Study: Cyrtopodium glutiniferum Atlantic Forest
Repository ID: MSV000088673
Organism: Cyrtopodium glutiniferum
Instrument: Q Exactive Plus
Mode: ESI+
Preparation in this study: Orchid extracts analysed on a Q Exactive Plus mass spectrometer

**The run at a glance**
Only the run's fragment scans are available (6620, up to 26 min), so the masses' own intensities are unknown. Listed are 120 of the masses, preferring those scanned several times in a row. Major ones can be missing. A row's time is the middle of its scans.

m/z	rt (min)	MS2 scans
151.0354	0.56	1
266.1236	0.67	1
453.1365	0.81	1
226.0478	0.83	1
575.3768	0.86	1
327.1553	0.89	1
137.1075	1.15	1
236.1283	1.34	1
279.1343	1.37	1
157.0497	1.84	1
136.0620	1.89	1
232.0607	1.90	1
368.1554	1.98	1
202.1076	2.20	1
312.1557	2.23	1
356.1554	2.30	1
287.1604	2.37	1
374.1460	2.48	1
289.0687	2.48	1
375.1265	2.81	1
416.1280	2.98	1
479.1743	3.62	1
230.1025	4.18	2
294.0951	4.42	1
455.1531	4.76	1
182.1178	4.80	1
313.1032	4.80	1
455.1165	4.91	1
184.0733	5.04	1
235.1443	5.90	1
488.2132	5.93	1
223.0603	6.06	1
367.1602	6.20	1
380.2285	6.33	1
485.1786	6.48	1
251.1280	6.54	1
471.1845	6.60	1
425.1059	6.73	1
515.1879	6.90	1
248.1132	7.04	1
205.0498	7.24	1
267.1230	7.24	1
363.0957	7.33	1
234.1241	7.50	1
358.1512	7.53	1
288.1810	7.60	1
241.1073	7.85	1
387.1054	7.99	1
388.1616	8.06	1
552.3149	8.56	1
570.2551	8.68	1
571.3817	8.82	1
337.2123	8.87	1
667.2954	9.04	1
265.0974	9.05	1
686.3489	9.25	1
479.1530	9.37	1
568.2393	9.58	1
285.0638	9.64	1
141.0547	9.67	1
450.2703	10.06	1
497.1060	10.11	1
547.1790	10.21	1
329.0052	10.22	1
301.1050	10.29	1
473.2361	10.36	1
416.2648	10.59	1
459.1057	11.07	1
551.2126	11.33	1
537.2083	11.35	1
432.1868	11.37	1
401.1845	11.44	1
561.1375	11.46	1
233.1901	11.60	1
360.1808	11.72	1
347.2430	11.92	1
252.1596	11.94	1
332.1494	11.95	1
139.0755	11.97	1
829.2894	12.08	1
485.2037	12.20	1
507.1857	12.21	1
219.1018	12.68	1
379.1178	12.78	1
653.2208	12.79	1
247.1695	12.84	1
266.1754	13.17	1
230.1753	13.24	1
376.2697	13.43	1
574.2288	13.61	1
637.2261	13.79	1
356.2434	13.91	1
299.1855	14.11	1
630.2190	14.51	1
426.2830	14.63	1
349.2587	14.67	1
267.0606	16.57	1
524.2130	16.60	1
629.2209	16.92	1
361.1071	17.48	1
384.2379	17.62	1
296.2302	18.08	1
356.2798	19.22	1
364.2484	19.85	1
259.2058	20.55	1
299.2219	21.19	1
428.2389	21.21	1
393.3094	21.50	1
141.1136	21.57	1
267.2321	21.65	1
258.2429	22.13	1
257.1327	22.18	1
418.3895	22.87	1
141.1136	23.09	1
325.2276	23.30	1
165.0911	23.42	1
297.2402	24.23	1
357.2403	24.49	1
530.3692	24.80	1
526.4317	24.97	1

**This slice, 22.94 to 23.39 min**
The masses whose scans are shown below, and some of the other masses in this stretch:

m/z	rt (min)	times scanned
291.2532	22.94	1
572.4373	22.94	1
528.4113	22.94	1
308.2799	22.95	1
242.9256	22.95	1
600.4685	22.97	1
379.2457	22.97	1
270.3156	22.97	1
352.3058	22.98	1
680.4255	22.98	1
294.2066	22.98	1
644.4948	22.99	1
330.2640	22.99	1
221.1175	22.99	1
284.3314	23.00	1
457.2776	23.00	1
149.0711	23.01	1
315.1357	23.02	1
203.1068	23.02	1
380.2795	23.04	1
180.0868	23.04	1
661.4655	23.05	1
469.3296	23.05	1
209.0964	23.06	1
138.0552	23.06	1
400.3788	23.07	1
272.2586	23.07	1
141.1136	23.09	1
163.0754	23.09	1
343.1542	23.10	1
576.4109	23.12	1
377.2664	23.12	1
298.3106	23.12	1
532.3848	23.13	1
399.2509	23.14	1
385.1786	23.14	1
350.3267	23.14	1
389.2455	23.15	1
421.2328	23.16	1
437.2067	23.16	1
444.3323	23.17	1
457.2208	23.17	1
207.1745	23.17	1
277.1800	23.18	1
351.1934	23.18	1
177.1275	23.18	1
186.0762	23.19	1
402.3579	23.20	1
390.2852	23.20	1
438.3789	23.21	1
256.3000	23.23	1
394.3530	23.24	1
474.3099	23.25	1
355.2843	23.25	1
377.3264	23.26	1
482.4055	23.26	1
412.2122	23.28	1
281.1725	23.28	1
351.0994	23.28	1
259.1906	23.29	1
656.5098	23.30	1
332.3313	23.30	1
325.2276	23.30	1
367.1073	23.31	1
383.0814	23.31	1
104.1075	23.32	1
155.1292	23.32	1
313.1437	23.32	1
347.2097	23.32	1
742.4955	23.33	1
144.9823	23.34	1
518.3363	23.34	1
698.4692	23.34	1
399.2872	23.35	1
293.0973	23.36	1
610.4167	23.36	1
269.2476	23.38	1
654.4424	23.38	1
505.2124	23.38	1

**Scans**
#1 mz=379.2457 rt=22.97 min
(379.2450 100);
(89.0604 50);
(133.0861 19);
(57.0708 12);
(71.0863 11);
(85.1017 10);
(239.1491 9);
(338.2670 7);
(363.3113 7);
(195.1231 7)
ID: By mass alone: 133.0861 C6H13O3+, 89.0604 C4H9O2+, 85.1017 C6H13+, 71.0863 C5H11+. No formula scored well. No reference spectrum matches.

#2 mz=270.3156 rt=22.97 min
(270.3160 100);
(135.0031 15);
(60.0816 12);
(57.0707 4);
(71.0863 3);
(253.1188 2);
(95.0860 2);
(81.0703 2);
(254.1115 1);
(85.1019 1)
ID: Tentative composition C18H40N+. This spectrum alone may not be enough to confirm it.

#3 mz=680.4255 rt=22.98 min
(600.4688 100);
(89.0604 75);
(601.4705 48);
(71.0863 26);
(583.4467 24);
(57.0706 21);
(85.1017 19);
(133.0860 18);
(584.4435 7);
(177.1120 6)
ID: Tentative composition C30H66NO13S+.

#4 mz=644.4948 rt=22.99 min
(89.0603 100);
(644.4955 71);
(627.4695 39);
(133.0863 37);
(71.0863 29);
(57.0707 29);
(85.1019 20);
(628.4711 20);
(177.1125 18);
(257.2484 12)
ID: Tentatively CCCCCCCCCCCCOCCOCCOCCOCCOCCOCCOCCOCCOCCOCCO or a related isomer (C32H66O11, [M+NH4]+). Likely class: Organooxygen compounds.
Peak formulas, by exact mass: 57.0707 C4H9+; 71.0863 C5H11+; 85.1019 C6H13+; 89.0603 C4H9O2+; 133.0863 C6H13O3+; 177.1125 C8H17O4+; 257.2484 C16H33O2+; 627.4695 C32H67O11+ loss of NH3; 644.4955 C32H70NO11+ (precursor)

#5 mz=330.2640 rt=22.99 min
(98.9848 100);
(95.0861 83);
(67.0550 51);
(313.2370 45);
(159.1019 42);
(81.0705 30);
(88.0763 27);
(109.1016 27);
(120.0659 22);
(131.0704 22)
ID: Ion formula C18H36NO4+; adduct and structure open.
Peak formulas, by exact mass: 67.0550 C5H7+; 81.0705 C6H9+; 95.0861 C7H11+; 109.1016 C8H13+; 131.0704 C6H11O3+; 159.1019 C8H15O3+

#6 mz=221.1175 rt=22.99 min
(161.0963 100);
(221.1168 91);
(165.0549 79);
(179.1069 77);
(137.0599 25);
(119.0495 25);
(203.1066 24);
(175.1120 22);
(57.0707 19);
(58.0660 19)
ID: Ion formula C13H17O3+; adduct and structure open.
Peak formulas, by exact mass: 57.0707 C4H9+; 119.0495 C8H7O+; 137.0599 C8H9O2+ loss of C5H8O; 161.0963 C11H13O+ loss of C2H4O2; 165.0549 C9H9O3+ loss of C4H8; 175.1120 C12H15O+ loss of CH2O2; 179.1069 C11H15O2+ loss of C2H2O; 203.1066 C13H15O2+ loss of H2O; 221.1168 C13H17O3+ (precursor)

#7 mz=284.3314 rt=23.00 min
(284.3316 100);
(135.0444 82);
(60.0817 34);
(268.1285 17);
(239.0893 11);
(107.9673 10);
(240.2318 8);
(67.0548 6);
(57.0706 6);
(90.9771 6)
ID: Ion formula C19H42N+; adduct and structure open.

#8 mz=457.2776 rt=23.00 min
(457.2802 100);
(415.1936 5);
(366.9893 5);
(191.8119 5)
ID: Tentative composition C22H42NaO8+. This ion alone may not settle the call.

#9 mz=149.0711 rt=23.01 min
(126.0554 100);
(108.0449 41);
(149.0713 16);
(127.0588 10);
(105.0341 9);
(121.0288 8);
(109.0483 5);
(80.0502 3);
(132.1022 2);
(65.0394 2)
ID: Tentative composition C8H9N2O+. Much of the strong signal is not assigned to this ion.

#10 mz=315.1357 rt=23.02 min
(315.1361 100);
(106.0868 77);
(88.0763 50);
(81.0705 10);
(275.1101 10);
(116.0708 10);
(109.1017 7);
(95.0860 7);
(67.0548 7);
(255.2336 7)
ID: Ion formula C17H24KO3+; adduct and structure open. This ion alone may not settle the call.

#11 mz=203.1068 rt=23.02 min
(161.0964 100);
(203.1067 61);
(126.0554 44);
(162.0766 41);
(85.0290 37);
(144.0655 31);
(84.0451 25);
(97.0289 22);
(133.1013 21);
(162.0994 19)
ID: Tentative composition C13H15O2+.
Peak formulas, by exact mass: 85.0290 C4H5O2+; 97.0289 C5H5O2+; 133.1013 C10H13+ loss of C3H2O2; 161.0964 C11H13O+ loss of C2H2O; 203.1067 C13H15O2+ (precursor)

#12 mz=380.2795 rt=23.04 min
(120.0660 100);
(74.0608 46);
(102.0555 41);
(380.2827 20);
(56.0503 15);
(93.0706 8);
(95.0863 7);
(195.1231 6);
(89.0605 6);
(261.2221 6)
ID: Likely formula C22H37NO4 ([M+H]+, ion C22H38NO4+). Likely class: Carboxylic acids and derivatives.
Peak formulas, by exact mass: 56.0503 C3H6N+; 74.0608 C3H8NO+; 93.0706 C7H9+; 95.0863 C7H11+; 102.0555 C4H8NO2+; 120.0660 C4H10NO3+; 261.2221 C18H29O+; 380.2827 C22H38NO4+ (precursor)

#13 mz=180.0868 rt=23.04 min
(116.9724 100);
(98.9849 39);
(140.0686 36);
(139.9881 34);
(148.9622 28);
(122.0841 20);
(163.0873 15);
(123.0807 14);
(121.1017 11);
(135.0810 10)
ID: Tentative composition C6H14NO5+. Much of the strong signal is not assigned to this ion.

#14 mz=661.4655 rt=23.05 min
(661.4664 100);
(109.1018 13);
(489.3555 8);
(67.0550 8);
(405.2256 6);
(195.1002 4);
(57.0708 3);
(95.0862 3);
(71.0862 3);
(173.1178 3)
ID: Tentative composition C37H66NaO8+.
Peak formulas, by exact mass: 57.0708 C4H9+; 67.0550 C5H7+; 71.0862 C5H11+; 95.0862 C7H11+; 109.1018 C8H13+; 173.1178 C9H17O3+; 195.1002 C9H16NaO3+; 405.2256 C21H34NaO6+; 661.4664 C37H66NaO8+ (precursor)

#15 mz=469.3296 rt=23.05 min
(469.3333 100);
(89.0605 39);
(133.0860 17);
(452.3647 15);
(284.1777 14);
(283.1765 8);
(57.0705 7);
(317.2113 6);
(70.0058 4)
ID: Tentative composition C28H46NaO4+. This spectrum alone may not be enough to confirm it.
Peak formulas, by exact mass: 57.0705 C4H9+; 469.3333 C28H46NaO4+ (precursor)

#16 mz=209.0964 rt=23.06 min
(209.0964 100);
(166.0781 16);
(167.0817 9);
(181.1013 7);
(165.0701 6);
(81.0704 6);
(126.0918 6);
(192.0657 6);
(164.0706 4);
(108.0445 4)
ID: Tentative composition C15H13O+.

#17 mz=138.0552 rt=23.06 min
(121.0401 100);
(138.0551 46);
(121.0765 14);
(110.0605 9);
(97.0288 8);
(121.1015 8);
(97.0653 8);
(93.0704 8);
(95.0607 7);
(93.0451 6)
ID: Tentative composition C7H8NO2+. Much of the strong signal is not assigned to this ion.

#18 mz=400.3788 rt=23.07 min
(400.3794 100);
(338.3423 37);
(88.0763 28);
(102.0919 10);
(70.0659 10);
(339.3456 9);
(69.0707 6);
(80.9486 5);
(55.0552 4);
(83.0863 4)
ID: Likely formula C24H49NO3 ([M+H]+, ion C24H50NO3+). Likely class: Organonitrogen compounds.
Peak formulas, by exact mass: 55.0552 C4H7+; 69.0707 C5H9+; 70.0659 C4H8N+; 83.0863 C6H11+; 88.0763 C4H10NO+; 102.0919 C5H12NO+; 338.3423 C22H44NO+ loss of C2H6O2; 400.3794 C24H50NO3+ (precursor)
Ranked candidates: CCCCCCCCC=CCCCCCCCCN(CCO)CCOCCO as [M+H]+: 0.34; tris(2-hydroxyethyl)-[(Z)-octadec-9-enyl]azanium, CCCCCCCCC=CCCCCCCCC[N+](CCO)(CCO)CCO as [M]+: 0.04; something else: 0.62

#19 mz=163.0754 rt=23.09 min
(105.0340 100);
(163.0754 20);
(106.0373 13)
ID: Ion formula C10H11O2+; adduct and structure open. Possibly formed in the source.
Peak formulas, by exact mass: 105.0340 C7H5O+ loss of C3H6O; 163.0754 C10H11O2+ (precursor)

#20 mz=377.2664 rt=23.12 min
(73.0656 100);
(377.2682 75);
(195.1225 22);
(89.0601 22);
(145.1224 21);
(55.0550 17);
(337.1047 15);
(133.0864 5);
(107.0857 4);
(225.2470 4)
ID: Tentative composition C21H38NaO4+. This ion alone may not settle the call.
Peak formulas, by exact mass: 55.0550 C4H7+; 73.0656 C4H9O+; 145.1224 C8H17O2+; 377.2682 C21H38NaO4+ (precursor)

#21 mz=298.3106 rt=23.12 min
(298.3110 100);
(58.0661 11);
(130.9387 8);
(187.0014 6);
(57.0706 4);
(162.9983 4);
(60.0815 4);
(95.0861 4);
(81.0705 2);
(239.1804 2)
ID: Tentative composition C19H40NO+.
Peak formulas, by exact mass: 57.0706 C4H9+; 58.0661 C3H8N+; 60.0815 C3H10N+; 81.0705 C6H9+; 95.0861 C7H11+; 298.3110 C19H40NO+ (precursor)

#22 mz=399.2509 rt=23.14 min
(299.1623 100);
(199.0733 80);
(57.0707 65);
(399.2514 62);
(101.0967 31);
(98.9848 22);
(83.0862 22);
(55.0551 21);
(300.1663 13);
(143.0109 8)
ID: Level 2: Tri(butoxyethyl)phosphate | C18H39O7P | [M+H]+ | CCCCOCCOP(=O)(OCCOCCCC)OCCOCCCC. Belongs to Organic acids and derivatives / Organic phosphoric acids and derivatives.
Peak formulas, by exact mass: 55.0551 C4H7+; 57.0707 C4H9+; 83.0862 C6H11+; 98.9848 H4O4P+; 101.0967 C6H13O+; 143.0109 C2H8O5P+; 199.0733 C6H16O5P+; 299.1623 C12H28O6P+; 399.2514 C18H40O7P+ (precursor)

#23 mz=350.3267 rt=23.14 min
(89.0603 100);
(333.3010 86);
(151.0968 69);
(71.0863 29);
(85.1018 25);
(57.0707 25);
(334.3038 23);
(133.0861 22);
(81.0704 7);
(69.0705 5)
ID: Likely formula C19H40O4 ([M+NH4]+, ion C19H44NO4+). Likely class: Organooxygen compounds.
Peak formulas, by exact mass: 57.0707 C4H9+; 69.0705 C5H9+; 71.0863 C5H11+; 81.0704 C6H9+; 85.1018 C6H13+; 151.0968 C6H15O4+; 333.3010 C19H41O4+ loss of NH3
Ranked candidates for C19H40O4 [M+NH4]+: 2-[2-(2-tridecoxyethoxy)ethoxy]ethanol, CCCCCCCCCCCCCOCCOCCOCCO: 0.56; 2-[2-[2-(11-methyldodecoxy)ethoxy]ethoxy]ethanol, CC(C)CCCCCCCCCCOCCOCCOCCO: 0.07; something else: 0.37

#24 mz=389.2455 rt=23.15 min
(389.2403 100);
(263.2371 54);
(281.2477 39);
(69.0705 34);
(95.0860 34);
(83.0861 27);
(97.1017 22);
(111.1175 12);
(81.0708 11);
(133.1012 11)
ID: By mass alone: 111.1175 C8H15+, 97.1017 C7H13+, 95.0860 C7H11+, 83.0861 C6H11+, 69.0705 C5H9+. No formula scored well. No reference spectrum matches.

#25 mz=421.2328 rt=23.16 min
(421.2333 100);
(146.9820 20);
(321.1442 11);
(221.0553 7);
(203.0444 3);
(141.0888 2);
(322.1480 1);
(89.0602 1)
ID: Appears at about the same time as scan 22, and together they fit one molecule, C18H39O7P, as [M+H]+ there and [M+Na]+ here. That would make the ion C18H39NaO7P+.
Peak formulas, by exact mass: 89.0602 C4H9O2+; 141.0888 C6H14NaO2+; 146.9820 C2H5NaO4P+; 203.0444 C6H13NaO4P+; 221.0553 C6H15NaO5P+; 321.1442 C12H27NaO6P+; 421.2333 C18H39NaO7P+ (precursor)
Ranked candidates for C18H39O7P [M+Na]+: Tri(butoxyethyl)phosphate, CCCCOCCOP(=O)(OCCOCCCC)OCCOCCCC: 0.17; something else: 0.83

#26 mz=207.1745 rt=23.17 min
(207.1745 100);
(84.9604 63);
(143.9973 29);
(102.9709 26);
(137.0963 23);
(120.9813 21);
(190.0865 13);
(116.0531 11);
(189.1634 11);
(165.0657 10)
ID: Likely formula C14H22O ([M+H]+, ion C14H23O+). Much of the strong signal is not assigned to this ion.

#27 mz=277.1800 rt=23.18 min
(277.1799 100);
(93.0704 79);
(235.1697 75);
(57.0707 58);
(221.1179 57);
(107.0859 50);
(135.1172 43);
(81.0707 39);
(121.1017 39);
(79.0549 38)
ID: Likely formula C17H24O3 ([M+H]+, ion C17H25O3+).
Peak formulas, by exact mass: 57.0707 C4H9+; 79.0549 C6H7+; 81.0707 C6H9+; 93.0704 C7H9+; 107.0859 C8H11+; 121.1017 C9H13+; 135.1172 C10H15+; 221.1179 C13H17O3+ loss of C4H8; 235.1697 C15H23O2+ loss of C2H2O; 277.1799 C17H25O3+ (precursor)

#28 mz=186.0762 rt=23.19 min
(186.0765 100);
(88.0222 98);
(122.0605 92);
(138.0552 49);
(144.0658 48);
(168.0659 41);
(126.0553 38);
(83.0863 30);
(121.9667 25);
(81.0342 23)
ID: Ion formula C8H12NO4+; adduct and structure open.
Peak formulas, by exact mass: 81.0342 C5H5O+; 83.0863 C6H11+; 122.0605 C7H8NO+ loss of CH2O2 + H2O; 126.0553 C6H8NO2+ loss of C2H4O2; 138.0552 C7H8NO2+ loss of CH4O2; 144.0658 C6H10NO3+ loss of C2H2O; 168.0659 C8H10NO3+ loss of H2O; 186.0765 C8H12NO4+ (precursor)
Ranked candidates: N-Acetyl-D-Mannosamine, CC(=O)NC(C=O)C(O)C(O)C(O)CO as [M+H-2H2O]+: 0.21; 2-Acetamidoglucal, CC(=O)NC1=COC(CO)C(O)C1O as [M+H-H2O]+: 0.06; CC(=O)NC1C2OCC(O2)C(O)C1O as [M+H-H2O]+: 0.04; something else: 0.69

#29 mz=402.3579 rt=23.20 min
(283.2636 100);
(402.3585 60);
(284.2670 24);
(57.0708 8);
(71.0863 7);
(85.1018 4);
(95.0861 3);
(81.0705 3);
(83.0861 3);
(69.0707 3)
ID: Ion formula C23H48NO4+; adduct and structure open.
Peak formulas, by exact mass: 57.0708 C4H9+; 71.0863 C5H11+; 85.1018 C6H13+; 283.2636 C18H35O2+; 402.3585 C23H48NO4+ (precursor)
Ranked candidates for C23H48NO4 [M]+: 2-hexadecanoyloxyethyl-bis(2-hydroxyethyl)-methylazanium, CCCCCCCCCCCCCCCC(=O)OCC[N+](C)(CCO)CCO: 0.37; something else: 0.63

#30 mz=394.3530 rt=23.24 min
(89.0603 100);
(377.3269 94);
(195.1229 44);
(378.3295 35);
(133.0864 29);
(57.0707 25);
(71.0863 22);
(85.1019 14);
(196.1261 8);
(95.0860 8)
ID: Likely formula C21H44O5 ([M+NH4]+, ion C21H48NO5+). Likely class: Organooxygen compounds.
Peak formulas, by exact mass: 57.0707 C4H9+; 71.0863 C5H11+; 85.1019 C6H13+; 95.0860 C7H11+; 195.1229 C8H19O5+; 377.3269 C21H45O5+ loss of NH3

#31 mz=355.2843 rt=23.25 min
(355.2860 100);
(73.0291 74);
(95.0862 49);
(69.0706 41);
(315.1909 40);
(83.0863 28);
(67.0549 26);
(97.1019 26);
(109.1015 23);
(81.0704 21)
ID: Tentative composition C21H39O4+.
Peak formulas, by exact mass: 67.0549 C5H7+; 69.0706 C5H9+; 73.0291 C3H5O2+; 81.0704 C6H9+; 83.0863 C6H11+; 95.0862 C7H11+; 97.1019 C7H13+; 109.1015 C8H13+; 355.2860 C21H39O4+ (precursor)

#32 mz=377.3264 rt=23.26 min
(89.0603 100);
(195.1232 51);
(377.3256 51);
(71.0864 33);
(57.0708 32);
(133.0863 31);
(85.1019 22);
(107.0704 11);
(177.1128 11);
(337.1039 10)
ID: Comes out with scan 30, and together they fit one molecule, C21H44O5, as [M+NH4]+ there and [M+H]+ here. Tentatively 2-[2-[2-(2-tridecoxyethoxy)ethoxy]ethoxy]ethanol, CCCCCCCCCCCCCOCCOCCOCCOCCO or a related isomer (C21H44O5, [M+H]+). Likely class: Organooxygen compounds.
Peak formulas, by exact mass: 57.0708 C4H9+; 71.0864 C5H11+; 85.1019 C6H13+; 107.0704 C4H11O3+; 195.1232 C8H19O5+; 377.3256 C21H45O5+ (precursor)
Ranked candidates for C21H44O5 [M+H]+: 2-[2-[2-(2-tridecoxyethoxy)ethoxy]ethoxy]ethanol, CCCCCCCCCCCCCOCCOCCOCCOCCO: 0.45; something else: 0.55

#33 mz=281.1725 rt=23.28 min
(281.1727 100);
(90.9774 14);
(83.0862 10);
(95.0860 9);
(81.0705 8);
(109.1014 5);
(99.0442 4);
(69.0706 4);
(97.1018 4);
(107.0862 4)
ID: Likely formula C14H26O4 ([M+Na]+, ion C14H26NaO4+). This ion alone may not settle the call.
Peak formulas, by exact mass: 69.0706 C5H9+; 81.0705 C6H9+; 83.0862 C6H11+; 95.0860 C7H11+; 97.1018 C7H13+; 99.0442 C5H7O2+; 107.0862 C8H11+; 109.1014 C8H13+; 281.1727 C14H26NaO4+ (precursor)

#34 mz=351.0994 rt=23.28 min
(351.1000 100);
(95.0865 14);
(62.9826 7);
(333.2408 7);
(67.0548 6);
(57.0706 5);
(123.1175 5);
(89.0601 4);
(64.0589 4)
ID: Likely formula C19H20O4 ([M+K]+, ion C19H20KO4+). This ion alone may not settle the call.
Peak formulas, by exact mass: 57.0706 C4H9+; 67.0548 C5H7+; 95.0865 C7H11+; 123.1175 C9H15+; 351.1000 C19H20KO4+ (precursor)

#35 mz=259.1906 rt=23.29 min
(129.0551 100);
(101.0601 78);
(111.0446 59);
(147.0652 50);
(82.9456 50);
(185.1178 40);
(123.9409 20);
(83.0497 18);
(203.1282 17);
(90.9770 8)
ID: Appears at about the same time as scan 33, and together they fit one molecule, C14H26O4, as [M+Na]+ there and [M+H]+ here. [M+H]+ of C14H26O4, probably dibutyladipate, CCCCOC(=O)CCCCC(=O)OCCCC. Likely class: Fatty Acyls.
Peak formulas, by exact mass: 83.0497 C5H7O+; 101.0601 C5H9O2+ from *C(=O)OCCCC; 111.0446 C6H7O2+; 129.0551 C6H9O3+; 147.0652 C6H11O4+; 185.1178 C10H17O3+ from *C(=O)CCCCC(=O)OCCCC; 203.1282 C10H19O4+ from *OC(=O)CCCCC(=O)OCCCC
Ranked candidates for C14H26O4 [M+H]+: dibutyladipate, CCCCOC(=O)CCCCC(=O)OCCCC: 0.74; Diisobutyl adipate, CC(C)COC(=O)CCCCC(=O)OCC(C)C: 0.06; something else: 0.20

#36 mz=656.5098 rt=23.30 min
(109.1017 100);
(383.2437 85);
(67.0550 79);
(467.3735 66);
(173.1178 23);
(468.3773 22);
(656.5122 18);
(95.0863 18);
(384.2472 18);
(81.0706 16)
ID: Likely formula C37H66O8 ([M+NH4]+, ion C37H70NO8+). Likely class: Glycerolipids.
Peak formulas, by exact mass: 67.0550 C5H7+; 81.0706 C6H9+; 95.0863 C7H11+; 109.1017 C8H13+; 173.1178 C9H17O3+; 383.2437 C21H35O6+; 656.5122 C37H70NO8+ (precursor)

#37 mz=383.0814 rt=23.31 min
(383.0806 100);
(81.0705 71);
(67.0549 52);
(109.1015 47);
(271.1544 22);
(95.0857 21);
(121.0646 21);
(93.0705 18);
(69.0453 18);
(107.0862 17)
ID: By mass alone: 109.1015 C8H13+, 107.0862 C8H11+, 95.0857 C7H11+, 93.0705 C7H9+, 81.0705 C6H9+, 69.0453 C3H5N2+, 67.0549 C5H7+. Formula candidates: C18H15N4O4S+, score 0.36. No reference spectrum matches.

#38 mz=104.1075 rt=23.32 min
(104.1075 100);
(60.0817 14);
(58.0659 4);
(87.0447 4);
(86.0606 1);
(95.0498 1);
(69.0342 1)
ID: Tentatively Choline, C[N+](C)(C)CCO (C5H14NO, [M]+). Likely class: Organonitrogen compounds.
Peak formulas, by exact mass: 58.0659 C3H8N+ loss of C2H6O; 60.0817 C3H10N+ loss of C2H4O; 104.1075 C5H14NO+ (precursor)
Ranked candidates for C5H14NO [M]+: Choline, C[N+](C)(C)CCO: 0.61; something else: 0.39

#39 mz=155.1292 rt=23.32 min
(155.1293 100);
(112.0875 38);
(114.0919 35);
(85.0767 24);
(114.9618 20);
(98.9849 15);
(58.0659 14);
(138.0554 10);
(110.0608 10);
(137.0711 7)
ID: Likely formula C7H14N4 ([M+H]+, ion C7H15N4+).

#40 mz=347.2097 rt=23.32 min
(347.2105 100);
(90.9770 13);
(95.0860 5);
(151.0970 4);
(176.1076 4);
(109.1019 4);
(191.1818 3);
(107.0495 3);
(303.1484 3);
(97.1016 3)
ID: Ion formula C21H28N2NaO+; adduct and structure open. Likely class: Benzene and substituted derivatives. This ion alone may not settle the call.
Peak formulas, by exact mass: 95.0860 C7H11+; 97.1016 C7H13+; 107.0495 C7H7O+; 109.1019 C8H13+; 176.1076 C11H14NO+; 303.1484 C18H20N2NaO+ loss of C3H8; 347.2105 C21H28N2NaO+ (precursor)

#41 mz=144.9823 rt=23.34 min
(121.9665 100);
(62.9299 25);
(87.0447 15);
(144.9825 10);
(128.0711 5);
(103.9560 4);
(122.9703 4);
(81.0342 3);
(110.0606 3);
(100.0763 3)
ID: Likely inorganic or metal-containing ion.

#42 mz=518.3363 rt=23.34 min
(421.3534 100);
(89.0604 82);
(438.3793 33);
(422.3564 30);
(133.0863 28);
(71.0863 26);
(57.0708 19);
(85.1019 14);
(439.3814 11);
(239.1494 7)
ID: Tentatively CCCCCCCCCCCCCOCCOCCOCCOCCOCCOS(=O)(=O)O or a related isomer (C23H48O9S, [M+NH4]+). Likely class: Organic sulfuric acids and derivatives. This scan alone may not settle the call.
Peak formulas, by exact mass: 57.0708 C4H9+; 71.0863 C5H11+; 85.1019 C6H13+; 89.0604 C4H9O2+; 133.0863 C6H13O3+; 239.1494 C10H23O6+; 421.3534 C23H49O6+ loss of H3NO3S

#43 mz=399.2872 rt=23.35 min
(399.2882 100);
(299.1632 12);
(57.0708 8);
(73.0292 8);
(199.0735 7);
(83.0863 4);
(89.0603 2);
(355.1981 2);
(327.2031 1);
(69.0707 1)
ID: By mass alone: 89.0603 C4H9O2+, 83.0863 C6H11+, 73.0292 C3H5O2+. No formula scored well. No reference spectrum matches.

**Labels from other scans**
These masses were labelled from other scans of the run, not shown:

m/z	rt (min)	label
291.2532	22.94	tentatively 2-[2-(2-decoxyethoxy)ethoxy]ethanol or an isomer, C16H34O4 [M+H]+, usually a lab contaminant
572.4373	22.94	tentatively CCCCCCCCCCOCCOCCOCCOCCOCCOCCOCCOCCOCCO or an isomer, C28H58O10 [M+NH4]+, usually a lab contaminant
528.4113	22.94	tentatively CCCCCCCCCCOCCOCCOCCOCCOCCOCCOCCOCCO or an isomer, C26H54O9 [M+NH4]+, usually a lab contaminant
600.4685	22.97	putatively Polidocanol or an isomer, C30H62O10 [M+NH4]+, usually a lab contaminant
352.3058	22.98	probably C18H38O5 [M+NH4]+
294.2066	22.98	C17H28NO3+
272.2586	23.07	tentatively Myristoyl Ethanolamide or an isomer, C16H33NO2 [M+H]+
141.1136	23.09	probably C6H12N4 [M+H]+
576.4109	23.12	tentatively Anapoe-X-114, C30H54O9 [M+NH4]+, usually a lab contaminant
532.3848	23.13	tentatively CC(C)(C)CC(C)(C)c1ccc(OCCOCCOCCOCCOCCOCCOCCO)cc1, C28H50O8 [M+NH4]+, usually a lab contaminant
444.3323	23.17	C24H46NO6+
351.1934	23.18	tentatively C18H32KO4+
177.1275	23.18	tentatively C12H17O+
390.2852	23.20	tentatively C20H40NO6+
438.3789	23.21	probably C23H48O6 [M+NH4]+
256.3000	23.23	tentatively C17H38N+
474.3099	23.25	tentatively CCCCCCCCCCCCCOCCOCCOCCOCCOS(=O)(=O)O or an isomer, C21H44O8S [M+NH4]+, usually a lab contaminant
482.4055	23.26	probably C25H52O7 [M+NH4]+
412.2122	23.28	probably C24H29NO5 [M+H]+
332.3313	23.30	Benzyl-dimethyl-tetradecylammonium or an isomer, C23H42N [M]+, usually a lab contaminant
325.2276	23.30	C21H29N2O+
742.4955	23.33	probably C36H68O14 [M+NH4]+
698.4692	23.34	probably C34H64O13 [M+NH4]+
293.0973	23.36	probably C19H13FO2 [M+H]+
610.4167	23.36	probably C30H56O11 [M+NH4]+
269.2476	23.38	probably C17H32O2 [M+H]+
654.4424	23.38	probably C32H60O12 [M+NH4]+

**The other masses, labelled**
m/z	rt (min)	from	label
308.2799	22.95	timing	probably [M+NH4]+ of the molecule that gives 291.2532 (tentatively 2-[2-(2-decoxyethoxy)ethoxy]ethanol or an isomer), usually a lab contaminant
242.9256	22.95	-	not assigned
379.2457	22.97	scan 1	not assigned
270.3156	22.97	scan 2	tentatively C18H40N+
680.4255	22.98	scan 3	tentatively C30H66NO13S+
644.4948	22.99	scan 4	tentatively CCCCCCCCCCCCOCCOCCOCCOCCOCCOCCOCCOCCOCCOCCO or an isomer, C32H66O11 [M+NH4]+, usually a lab contaminant
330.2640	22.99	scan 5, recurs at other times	C18H36NO4+ (perhaps background, or a peak's tail)
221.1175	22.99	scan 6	C13H17O3+
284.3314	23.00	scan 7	probably C19H42N+
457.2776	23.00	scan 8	tentatively C22H42NaO8+
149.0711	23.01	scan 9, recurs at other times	tentatively C8H9N2O+ (the spectrum may be mixed) (perhaps background, or a peak's tail)
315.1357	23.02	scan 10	probably C17H24KO3+
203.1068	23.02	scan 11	tentatively C13H15O2+
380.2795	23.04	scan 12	probably C22H37NO4 [M+H]+
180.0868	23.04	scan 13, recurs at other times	tentatively C6H14NO5+ (the spectrum may be mixed) (perhaps background, or a peak's tail)
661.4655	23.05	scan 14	tentatively C37H66NaO8+
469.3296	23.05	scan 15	tentatively C28H46NaO4+
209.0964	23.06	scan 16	tentatively C15H13O+
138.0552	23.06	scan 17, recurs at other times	tentatively C7H8NO2+ (the spectrum may be mixed) (perhaps background, or a peak's tail)
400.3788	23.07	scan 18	probably C24H49NO3 [M+H]+
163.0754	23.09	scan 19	C10H11O2+
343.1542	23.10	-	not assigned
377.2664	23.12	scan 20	tentatively C21H38NaO4+
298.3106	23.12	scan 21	tentatively C19H40NO+
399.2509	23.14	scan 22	putatively Tri(butoxyethyl)phosphate, C18H39O7P [M+H]+, usually a lab contaminant
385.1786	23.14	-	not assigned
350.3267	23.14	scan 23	probably C19H40O4 [M+NH4]+
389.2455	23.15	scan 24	not assigned
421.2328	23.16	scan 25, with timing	probably [M+Na]+ of the molecule that gives 399.2509 (putatively Tri(butoxyethyl)phosphate), usually a lab contaminant
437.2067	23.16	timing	probably [M+K]+ of the molecule that gives 399.2509 (putatively Tri(butoxyethyl)phosphate), usually a lab contaminant
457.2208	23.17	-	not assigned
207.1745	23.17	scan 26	probably C14H22O [M+H]+ (the spectrum may be mixed)
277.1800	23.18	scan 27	probably C17H24O3 [M+H]+
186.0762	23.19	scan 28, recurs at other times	C8H12NO4+ (perhaps background, or a peak's tail)
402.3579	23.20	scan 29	C23H48NO4+
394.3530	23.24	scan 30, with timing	probably [M+NH4]+ of the molecule that gives 377.3264 (C21H44O5), usually a lab contaminant
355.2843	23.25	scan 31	tentatively C21H39O4+
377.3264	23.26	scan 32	tentatively 2-[2-[2-(2-tridecoxyethoxy)ethoxy]ethoxy]ethanol or an isomer, C21H44O5 [M+H]+, usually a lab contaminant
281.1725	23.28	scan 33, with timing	probably [M+Na]+ of the molecule that gives 259.1906 (likely dibutyladipate), usually a lab contaminant
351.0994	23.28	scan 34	probably C19H20O4 [M+K]+
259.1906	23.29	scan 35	likely dibutyladipate, C14H26O4 [M+H]+, usually a lab contaminant
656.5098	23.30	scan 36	probably C37H66O8 [M+NH4]+
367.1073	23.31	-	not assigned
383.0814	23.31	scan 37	not assigned
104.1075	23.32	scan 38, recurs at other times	tentatively Choline, C5H14NO [M]+ (perhaps background, or a peak's tail)
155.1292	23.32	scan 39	probably C7H14N4 [M+H]+
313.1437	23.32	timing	probably [M+H]+ of the molecule that gives 351.0994 (C19H20O4)
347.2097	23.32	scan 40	probably C21H28N2NaO+
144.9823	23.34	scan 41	probably an inorganic or metal-containing ion
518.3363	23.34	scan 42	tentatively CCCCCCCCCCCCCOCCOCCOCCOCCOCCOS(=O)(=O)O or an isomer, C23H48O9S [M+NH4]+, usually a lab contaminant
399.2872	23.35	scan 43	not assigned
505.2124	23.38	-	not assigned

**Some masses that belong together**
- At 22.94 min, 2 masses probably come from one molecule, tentatively 2-[2-(2-decoxyethoxy)ethoxy]ethanol or an isomer (C16H34O4), usually a lab contaminant: 291.2532 [M+H]+ and 308.2799 [M+NH4]+.
- At 23.14 min, 3 masses probably come from one molecule, putatively Tri(butoxyethyl)phosphate (C18H39O7P), usually a lab contaminant: 399.2509 [M+H]+, 421.2328 [M+Na]+ and 437.2067 [M+K]+.
- At 23.26 min, 2 masses probably come from one molecule, tentatively 2-[2-[2-(2-tridecoxyethoxy)ethoxy]ethoxy]ethanol or an isomer (C21H44O5), usually a lab contaminant: 377.3264 [M+H]+ and 394.3530 [M+NH4]+.
- At 23.28 min, 2 masses probably come from one molecule, C19H20O4: 351.0994 [M+K]+ and 313.1437 [M+H]+.
- At 23.29 min, 2 masses probably come from one molecule, likely dibutyladipate (C14H26O4), usually a lab contaminant: 259.1906 [M+H]+ and 281.1725 [M+Na]+.